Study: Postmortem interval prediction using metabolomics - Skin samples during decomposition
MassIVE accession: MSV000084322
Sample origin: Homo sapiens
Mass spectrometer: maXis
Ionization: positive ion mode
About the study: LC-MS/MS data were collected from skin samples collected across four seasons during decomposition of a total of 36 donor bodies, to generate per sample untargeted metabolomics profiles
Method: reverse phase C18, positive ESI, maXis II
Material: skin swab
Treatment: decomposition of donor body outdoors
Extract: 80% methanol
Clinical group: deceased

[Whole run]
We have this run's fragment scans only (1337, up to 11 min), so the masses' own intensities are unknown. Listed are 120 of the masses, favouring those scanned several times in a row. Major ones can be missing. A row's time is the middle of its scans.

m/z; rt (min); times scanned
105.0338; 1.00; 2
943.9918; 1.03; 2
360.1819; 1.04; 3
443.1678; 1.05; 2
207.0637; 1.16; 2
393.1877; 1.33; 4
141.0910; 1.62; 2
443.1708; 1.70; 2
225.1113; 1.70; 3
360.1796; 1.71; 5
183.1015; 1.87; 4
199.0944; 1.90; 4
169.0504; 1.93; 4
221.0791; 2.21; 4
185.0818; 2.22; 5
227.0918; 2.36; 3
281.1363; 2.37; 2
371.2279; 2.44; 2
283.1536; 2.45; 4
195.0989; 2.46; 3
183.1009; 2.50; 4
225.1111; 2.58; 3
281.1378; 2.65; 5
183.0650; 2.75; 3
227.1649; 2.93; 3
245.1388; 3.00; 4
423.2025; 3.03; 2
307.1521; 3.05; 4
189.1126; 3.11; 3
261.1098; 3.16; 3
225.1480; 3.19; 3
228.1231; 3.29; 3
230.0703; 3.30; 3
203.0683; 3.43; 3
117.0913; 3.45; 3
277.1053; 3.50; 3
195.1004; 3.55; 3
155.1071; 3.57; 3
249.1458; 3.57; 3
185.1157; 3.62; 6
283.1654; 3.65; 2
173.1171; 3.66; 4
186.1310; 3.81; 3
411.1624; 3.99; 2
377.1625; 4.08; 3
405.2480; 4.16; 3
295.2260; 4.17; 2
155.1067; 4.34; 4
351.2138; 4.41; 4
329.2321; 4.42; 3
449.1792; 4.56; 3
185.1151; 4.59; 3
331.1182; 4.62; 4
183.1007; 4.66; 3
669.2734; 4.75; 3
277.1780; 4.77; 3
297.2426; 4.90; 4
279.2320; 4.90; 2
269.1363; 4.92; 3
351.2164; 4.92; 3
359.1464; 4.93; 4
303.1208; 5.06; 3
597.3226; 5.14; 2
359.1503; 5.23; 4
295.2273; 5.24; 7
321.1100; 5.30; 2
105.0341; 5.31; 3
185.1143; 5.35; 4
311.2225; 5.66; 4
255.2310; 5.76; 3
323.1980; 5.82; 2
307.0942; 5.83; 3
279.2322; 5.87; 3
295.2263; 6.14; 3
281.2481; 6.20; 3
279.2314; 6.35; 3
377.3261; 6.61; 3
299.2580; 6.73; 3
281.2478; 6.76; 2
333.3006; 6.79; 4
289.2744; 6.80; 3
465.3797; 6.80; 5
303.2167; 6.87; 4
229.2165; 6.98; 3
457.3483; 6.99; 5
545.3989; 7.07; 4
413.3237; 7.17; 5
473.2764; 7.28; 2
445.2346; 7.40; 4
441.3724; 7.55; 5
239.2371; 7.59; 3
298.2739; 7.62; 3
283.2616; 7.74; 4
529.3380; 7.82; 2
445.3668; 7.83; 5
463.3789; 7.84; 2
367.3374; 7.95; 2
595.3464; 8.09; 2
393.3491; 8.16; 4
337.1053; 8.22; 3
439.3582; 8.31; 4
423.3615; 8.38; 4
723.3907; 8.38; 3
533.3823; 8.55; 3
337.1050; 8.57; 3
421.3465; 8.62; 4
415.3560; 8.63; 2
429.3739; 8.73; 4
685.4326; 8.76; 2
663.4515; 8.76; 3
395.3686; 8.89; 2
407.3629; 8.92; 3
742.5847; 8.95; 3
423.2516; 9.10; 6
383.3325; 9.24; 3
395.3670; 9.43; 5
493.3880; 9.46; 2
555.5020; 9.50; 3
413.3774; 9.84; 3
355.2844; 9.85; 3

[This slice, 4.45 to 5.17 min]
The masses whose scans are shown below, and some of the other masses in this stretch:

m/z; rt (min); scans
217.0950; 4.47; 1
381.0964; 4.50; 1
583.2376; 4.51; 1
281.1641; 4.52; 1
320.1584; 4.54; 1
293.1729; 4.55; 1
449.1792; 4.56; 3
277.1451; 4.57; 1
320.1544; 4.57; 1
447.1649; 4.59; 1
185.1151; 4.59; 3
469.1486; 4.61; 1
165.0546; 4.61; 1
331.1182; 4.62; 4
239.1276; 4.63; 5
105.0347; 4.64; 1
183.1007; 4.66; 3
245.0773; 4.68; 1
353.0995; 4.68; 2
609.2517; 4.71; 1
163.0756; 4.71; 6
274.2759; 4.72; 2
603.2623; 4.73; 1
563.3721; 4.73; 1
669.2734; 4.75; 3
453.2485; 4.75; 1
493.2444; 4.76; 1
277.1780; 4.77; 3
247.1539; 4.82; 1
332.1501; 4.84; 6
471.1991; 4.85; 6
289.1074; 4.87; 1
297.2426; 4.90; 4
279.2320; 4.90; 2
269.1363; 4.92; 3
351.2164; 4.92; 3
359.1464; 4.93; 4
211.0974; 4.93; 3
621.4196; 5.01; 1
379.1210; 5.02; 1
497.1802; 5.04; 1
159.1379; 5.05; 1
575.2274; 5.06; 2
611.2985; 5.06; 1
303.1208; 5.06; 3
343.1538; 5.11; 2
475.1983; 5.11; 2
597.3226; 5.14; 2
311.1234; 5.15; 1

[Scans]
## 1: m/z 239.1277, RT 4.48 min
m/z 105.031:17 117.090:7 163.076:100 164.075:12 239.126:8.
Ion C13H19O4+, likely [M+H]+ of C13H18O4; structure open. Class: Benzene and substituted derivatives. This scan alone may not settle the call.
Chance of each structure for C13H18O4 [M+H]+: 1-(2-hydroxypropoxy)propan-2-yl benzoate, CC(O)COCC(C)OC(=O)c1ccccc1, p=17%; 1-(1-hydroxypropan-2-yloxy)propan-2-yl benzoate, CC(CO)OCC(C)OC(=O)c1ccccc1, p=8%; 2-(2-hydroxypropoxy)propyl benzoate, CC(O)COC(C)COC(=O)c1ccccc1, p=8%; 3-(3-hydroxypropoxy)propyl benzoate, O=C(OCCCOCCCO)c1ccccc1, p=5%; 2-(1-hydroxypropan-2-yloxy)propyl benzoate, CC(CO)OC(C)COC(=O)c1ccccc1, p=4%; none of these, p=58%
Peaks: 117.090: C6H13O2+; 163.076: C10H11O2+; 239.126: precursor

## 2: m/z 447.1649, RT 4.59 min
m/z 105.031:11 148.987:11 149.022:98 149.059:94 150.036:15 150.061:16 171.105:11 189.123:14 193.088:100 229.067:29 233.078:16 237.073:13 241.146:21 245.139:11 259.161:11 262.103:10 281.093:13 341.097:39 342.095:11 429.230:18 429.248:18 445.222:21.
Ion C23H27O9+, likely [M+H]+ of C23H26O9; structure open. This scan alone may not settle the call.
Chance of each structure for C23H26O9 [M+H]+: O=C(OCCOCCOC(=O)c1ccccc1C(=O)OCCOCCO)c1ccccc1 (in silico), p=20%; none of these, p=80%
Peaks: 149.022: C8H5O3+; 149.059: C9H9O2+; 193.088: C11H13O3+; 229.067: C17H9O+; 241.146: C13H21O4+; 245.139: C12H21O5+; 281.093: C21H13O+

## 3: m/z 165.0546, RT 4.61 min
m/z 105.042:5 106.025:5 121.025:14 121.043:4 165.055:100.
The ion is C9H9O3+. This scan alone may not settle the call.

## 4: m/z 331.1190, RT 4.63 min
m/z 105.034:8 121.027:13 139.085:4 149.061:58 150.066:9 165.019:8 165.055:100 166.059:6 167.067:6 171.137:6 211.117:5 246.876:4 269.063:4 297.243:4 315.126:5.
Ion C18H19O6+, likely [M+H]+ of C18H18O6; structure open. Class: Benzene and substituted derivatives.
Chance of each structure for C18H18O6 [M+H]+: O=C(OCCOCCOC(=O)c1ccc(O)cc1)c1ccccc1 (in silico), p=9%; O=C(OCCOCCOC(=O)c1ccccc1O)c1ccccc1 (in silico), p=5%; none of these, p=86%
Peaks: 105.034: C7H5O+; 121.027: C7H5O2+; 149.061: C9H9O2+; 165.019: C8H5O4+; 165.055: C9H9O3+

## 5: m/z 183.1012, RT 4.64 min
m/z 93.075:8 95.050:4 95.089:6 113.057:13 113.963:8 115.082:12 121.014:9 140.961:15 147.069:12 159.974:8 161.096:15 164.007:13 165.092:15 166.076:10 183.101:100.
Best ion formula, uncertain: C10H15O3+. This scan alone may not settle the call.

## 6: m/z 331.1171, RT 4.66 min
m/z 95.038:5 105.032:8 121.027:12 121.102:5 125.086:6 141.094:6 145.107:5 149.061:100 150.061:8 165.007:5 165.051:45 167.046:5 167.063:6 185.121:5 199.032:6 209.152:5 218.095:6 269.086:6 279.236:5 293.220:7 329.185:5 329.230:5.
Ion C18H19O6+, likely [M+H]+ of C18H18O6; structure open. This scan alone may not settle the call.
Peaks: 105.032: C7H5O+; 121.027: C7H5O2+; 121.102: C9H13+; 149.061: C9H9O2+

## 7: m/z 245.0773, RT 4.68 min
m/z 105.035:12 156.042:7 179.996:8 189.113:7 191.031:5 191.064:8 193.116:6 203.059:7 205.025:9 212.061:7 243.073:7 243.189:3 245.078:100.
The ion is C12H14NaO4+. This ion alone may not settle the call.

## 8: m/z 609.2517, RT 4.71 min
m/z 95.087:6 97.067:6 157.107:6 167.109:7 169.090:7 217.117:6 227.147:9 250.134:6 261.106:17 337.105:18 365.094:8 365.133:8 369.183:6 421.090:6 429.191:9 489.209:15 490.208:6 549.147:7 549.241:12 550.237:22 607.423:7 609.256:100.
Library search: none. Formula: undetermined. Mass differences fit C6H12O6 to 429.191. Small ions: 95.087 C7H11+.

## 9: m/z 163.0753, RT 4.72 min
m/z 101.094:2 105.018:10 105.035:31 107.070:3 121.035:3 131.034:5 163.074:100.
The ion is C10H11O2+. This scan alone may not settle the call.
Chance of each structure: Allyl benzoate, C=CCOC(=O)c1ccccc1 as [M+H]+, p=28%; 3-hydroxypropyl benzoate, O=C(OCCCO)c1ccccc1 as [M+H-H2O]+, p=12%; Benzoylacetone, CC(=O)CC(=O)c1ccccc1 as [M+H]+, p=10%; none of these, p=50%
Peaks: 105.035: C7H5O+; 163.074: precursor

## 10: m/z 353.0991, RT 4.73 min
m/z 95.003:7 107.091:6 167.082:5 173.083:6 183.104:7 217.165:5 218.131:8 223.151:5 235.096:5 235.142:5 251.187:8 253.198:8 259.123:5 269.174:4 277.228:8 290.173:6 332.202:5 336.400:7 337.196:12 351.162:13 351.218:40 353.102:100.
Appears at about the same time as scan 4, and the two masses fit one molecule, C18H18O6, as [M+H]+ there and [M+Na]+ here. The ion is then C18H18NaO6+.

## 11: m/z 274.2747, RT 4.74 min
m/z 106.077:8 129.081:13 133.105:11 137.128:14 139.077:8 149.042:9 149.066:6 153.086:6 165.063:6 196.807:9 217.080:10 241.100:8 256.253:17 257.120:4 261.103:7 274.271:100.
Best ion formula, uncertain: C16H36NO2+. This scan alone may not settle the call.

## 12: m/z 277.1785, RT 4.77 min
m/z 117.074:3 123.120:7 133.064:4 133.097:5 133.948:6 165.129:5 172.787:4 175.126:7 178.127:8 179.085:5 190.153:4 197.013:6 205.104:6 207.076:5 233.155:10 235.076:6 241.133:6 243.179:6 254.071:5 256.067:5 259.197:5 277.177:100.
Best ion formula, uncertain: C15H26NaO3+. This scan alone may not settle the call.

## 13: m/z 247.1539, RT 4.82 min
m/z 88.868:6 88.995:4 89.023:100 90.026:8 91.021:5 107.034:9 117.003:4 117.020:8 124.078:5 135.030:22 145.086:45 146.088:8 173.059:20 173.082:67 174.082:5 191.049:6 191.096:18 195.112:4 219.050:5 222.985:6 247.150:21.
Ion C12H23O5+, likely [M+H]+ of C12H22O5; structure open. This scan alone may not settle the call.
Chance of each structure for C12H22O5 [M+H]+: dibutyl (s)-malate, CCCCOC(=O)CC(O)C(=O)OCCCC, p=17%; butyl 2-(2-butoxy-2-oxoethoxy)acetate, CCCCOC(=O)COCC(=O)OCCCC, p=5%; none of these, p=78%
Peaks: 89.023: C3H5O3+; 107.034: C3H7O4+; 135.030: C4H7O5+; 145.086: C7H13O3+; 173.082: C8H13O4+

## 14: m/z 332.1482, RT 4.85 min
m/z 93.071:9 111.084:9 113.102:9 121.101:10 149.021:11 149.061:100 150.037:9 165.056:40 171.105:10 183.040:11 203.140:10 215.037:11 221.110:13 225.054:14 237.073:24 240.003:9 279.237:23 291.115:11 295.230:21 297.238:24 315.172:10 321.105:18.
Best ion formula, uncertain: C18H22NO5+.

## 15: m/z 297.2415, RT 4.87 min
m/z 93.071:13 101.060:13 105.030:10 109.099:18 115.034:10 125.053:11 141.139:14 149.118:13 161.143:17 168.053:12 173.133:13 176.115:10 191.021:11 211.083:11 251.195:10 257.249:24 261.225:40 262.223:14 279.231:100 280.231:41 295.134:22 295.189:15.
The ion is C18H33O3+. Some main peaks are unassigned, so the spectrum may be mixed.

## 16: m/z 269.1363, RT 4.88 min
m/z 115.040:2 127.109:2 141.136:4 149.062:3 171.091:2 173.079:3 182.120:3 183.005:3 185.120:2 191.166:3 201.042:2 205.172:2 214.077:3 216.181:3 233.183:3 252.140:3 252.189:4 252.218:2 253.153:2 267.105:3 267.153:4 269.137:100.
The ion is C12H22NaO5+. This ion alone may not settle the call.

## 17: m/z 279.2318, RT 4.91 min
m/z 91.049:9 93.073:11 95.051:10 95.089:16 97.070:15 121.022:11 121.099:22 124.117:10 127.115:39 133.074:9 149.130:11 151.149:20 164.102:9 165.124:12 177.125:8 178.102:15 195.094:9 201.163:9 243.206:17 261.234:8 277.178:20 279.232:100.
The ion is C18H31O2+. This scan alone may not settle the call.

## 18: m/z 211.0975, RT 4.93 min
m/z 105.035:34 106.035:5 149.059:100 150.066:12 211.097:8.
Likely 2-(2-Hydroxyethoxy)ethyl benzoate, O=C(OCCOCCO)c1ccccc1 (C11H14O4, [M+H]+). This scan alone may not settle the call.
Chance of each structure for C11H14O4 [M+H]+: 2-(2-Hydroxyethoxy)ethyl benzoate, O=C(OCCOCCO)c1ccccc1, p=74%; none of these, p=26%
Peaks: 105.035: C7H5O+ benzoyl; 149.059: C9H9O2+ (*CCOC(=O)c1ccccc1); 211.097: precursor

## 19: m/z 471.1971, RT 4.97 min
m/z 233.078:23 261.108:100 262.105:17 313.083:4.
Ion C24H32NaO8+, likely [M+Na]+ of C24H32O8; structure open. This scan alone may not settle the call.
Peaks: 233.078: C11H14NaO4+; 261.108: C13H18NaO4+

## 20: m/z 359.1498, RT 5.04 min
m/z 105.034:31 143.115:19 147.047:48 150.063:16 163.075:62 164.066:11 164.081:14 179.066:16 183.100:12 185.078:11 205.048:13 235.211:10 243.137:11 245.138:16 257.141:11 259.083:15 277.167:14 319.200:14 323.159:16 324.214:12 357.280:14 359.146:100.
The ion is C20H23O6+. This scan alone may not settle the call.

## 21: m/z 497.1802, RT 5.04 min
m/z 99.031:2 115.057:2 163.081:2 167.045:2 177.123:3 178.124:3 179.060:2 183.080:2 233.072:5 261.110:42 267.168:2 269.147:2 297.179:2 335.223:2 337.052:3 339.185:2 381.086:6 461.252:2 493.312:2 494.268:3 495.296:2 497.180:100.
Ion C25H30NaO9+, likely [M+Na]+ of C25H30O9; structure open. This scan alone may not settle the call.
Peaks: 167.045: C10H8NaO+; 497.180: precursor

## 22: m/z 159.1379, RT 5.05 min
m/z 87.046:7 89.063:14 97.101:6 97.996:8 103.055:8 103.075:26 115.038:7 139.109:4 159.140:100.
Ion C9H19O2+, likely [M+H]+ of C9H18O2; structure open.

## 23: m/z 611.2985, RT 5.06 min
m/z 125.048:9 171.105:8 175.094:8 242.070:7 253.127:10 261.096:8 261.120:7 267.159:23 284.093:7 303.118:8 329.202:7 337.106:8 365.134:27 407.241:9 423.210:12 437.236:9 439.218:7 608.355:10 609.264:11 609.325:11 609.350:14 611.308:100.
Best ion formula, uncertain: C29H48NaO12+. This ion alone may not settle the call.

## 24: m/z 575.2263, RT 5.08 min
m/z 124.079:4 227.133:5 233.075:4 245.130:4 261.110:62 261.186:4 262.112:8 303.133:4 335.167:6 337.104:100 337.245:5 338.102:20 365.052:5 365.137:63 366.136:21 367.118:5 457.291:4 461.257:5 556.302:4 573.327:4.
Ion C31H36NaO9+, likely [M+Na]+ of C31H36O9; structure open.
Peaks: 261.186: C17H25O2+; 303.133: C19H20NaO2+

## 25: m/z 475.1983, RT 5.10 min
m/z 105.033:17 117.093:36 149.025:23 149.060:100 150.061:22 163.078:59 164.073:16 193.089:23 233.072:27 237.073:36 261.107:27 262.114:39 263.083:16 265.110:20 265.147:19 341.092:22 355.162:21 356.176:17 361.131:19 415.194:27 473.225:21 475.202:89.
Comes out with scan 21, and together they fit one molecule, C25H30O9, as [M+Na]+ there and [M+H]+ here. That would make the ion C25H31O9+.

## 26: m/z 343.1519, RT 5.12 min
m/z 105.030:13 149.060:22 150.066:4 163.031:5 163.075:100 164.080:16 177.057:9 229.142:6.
Tentatively Di(propylene glycol) dibenzoate, CC(COCC(C)OC(=O)c1ccccc1)OC(=O)c1ccccc1 or a related isomer (C20H22O5, [M+H]+). This scan alone may not settle the call.
Chance of each structure for C20H22O5 [M+H]+: Di(propylene glycol) dibenzoate, CC(COCC(C)OC(=O)c1ccccc1)OC(=O)c1ccccc1, p=35%; none of these, p=65%
Peaks: 149.060: C9H9O2+; 163.075: C10H11O2+

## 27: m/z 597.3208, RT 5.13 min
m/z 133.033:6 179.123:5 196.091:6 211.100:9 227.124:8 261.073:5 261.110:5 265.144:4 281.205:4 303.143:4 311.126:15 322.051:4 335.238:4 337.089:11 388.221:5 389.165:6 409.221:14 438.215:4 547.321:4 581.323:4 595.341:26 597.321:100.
Best ion formula, uncertain: C29H50NaO11+. This ion alone may not settle the call.

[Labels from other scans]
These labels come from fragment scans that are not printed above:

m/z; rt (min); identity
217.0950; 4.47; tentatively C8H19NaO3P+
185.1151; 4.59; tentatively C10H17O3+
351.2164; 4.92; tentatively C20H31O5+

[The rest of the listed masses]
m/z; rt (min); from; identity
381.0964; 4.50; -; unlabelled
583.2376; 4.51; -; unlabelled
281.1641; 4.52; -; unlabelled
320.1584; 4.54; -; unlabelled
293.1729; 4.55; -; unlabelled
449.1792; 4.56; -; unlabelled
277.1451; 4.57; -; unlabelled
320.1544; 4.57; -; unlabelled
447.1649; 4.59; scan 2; probably C23H26O9 [M+H]+
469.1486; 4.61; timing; probably [M+Na]+ of the molecule that gives 447.1649 (C23H26O9)
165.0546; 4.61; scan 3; probably C9H9O3+
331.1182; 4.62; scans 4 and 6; probably C18H18O6 [M+H]+
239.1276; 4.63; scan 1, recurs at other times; probably C13H18O4 [M+H]+ (perhaps background, or a peak's tail)
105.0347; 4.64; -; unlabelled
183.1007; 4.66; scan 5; tentatively C10H15O3+
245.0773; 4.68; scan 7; probably C12H14NaO4+
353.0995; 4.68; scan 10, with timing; probably [M+Na]+ of the molecule that gives 331.1182 (C18H18O6)
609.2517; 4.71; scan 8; unlabelled
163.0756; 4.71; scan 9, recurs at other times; probably C10H11O2+ (perhaps background, or a peak's tail)
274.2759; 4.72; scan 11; tentatively C16H36NO2+
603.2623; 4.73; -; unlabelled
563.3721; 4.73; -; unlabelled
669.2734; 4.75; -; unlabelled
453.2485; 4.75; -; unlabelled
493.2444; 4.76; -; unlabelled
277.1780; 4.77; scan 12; tentatively C15H26NaO3+
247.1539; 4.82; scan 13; probably C12H22O5 [M+H]+
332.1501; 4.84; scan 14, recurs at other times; tentatively C18H22NO5+ (perhaps background, or a peak's tail)
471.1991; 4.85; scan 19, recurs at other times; probably C24H32O8 [M+Na]+ (perhaps background, or a peak's tail)
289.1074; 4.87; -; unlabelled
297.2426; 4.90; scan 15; probably C18H33O3+ (the spectrum may be mixed)
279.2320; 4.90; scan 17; probably C18H31O2+
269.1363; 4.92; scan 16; probably C12H22NaO5+
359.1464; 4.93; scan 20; probably C20H23O6+
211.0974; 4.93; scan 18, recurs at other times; likely 2-(2-Hydroxyethoxy)ethyl benzoate, C11H14O4 [M+H]+, usually a lab contaminant (perhaps background, or a peak's tail)
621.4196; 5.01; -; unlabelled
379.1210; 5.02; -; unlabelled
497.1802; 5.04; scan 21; probably C25H30O9 [M+Na]+
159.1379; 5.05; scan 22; probably C9H18O2 [M+H]+
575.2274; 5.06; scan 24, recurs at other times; probably C31H36O9 [M+Na]+ (perhaps background, or a peak's tail)
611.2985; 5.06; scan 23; tentatively C29H48NaO12+
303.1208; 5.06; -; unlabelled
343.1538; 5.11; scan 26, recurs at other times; tentatively Di(propylene glycol) dibenzoate or an isomer, C20H22O5 [M+H]+, usually a lab contaminant (perhaps background, or a peak's tail)
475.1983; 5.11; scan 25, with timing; probably [M+H]+ of the molecule that gives 497.1802 (C25H30O9)
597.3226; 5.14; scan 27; tentatively C29H50NaO11+
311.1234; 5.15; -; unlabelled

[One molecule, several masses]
- At 4.59 min, 2 masses probably come from one molecule, C23H26O9: 447.1649 [M+H]+ and 469.1486 [M+Na]+.
- At 4.62 min, 2 masses probably come from one molecule, C18H18O6: 331.1182 [M+H]+ and 353.0995 [M+Na]+.
- At 5.04 min, 2 masses probably come from one molecule, C25H30O9: 497.1802 [M+Na]+ and 475.1983 [M+H]+.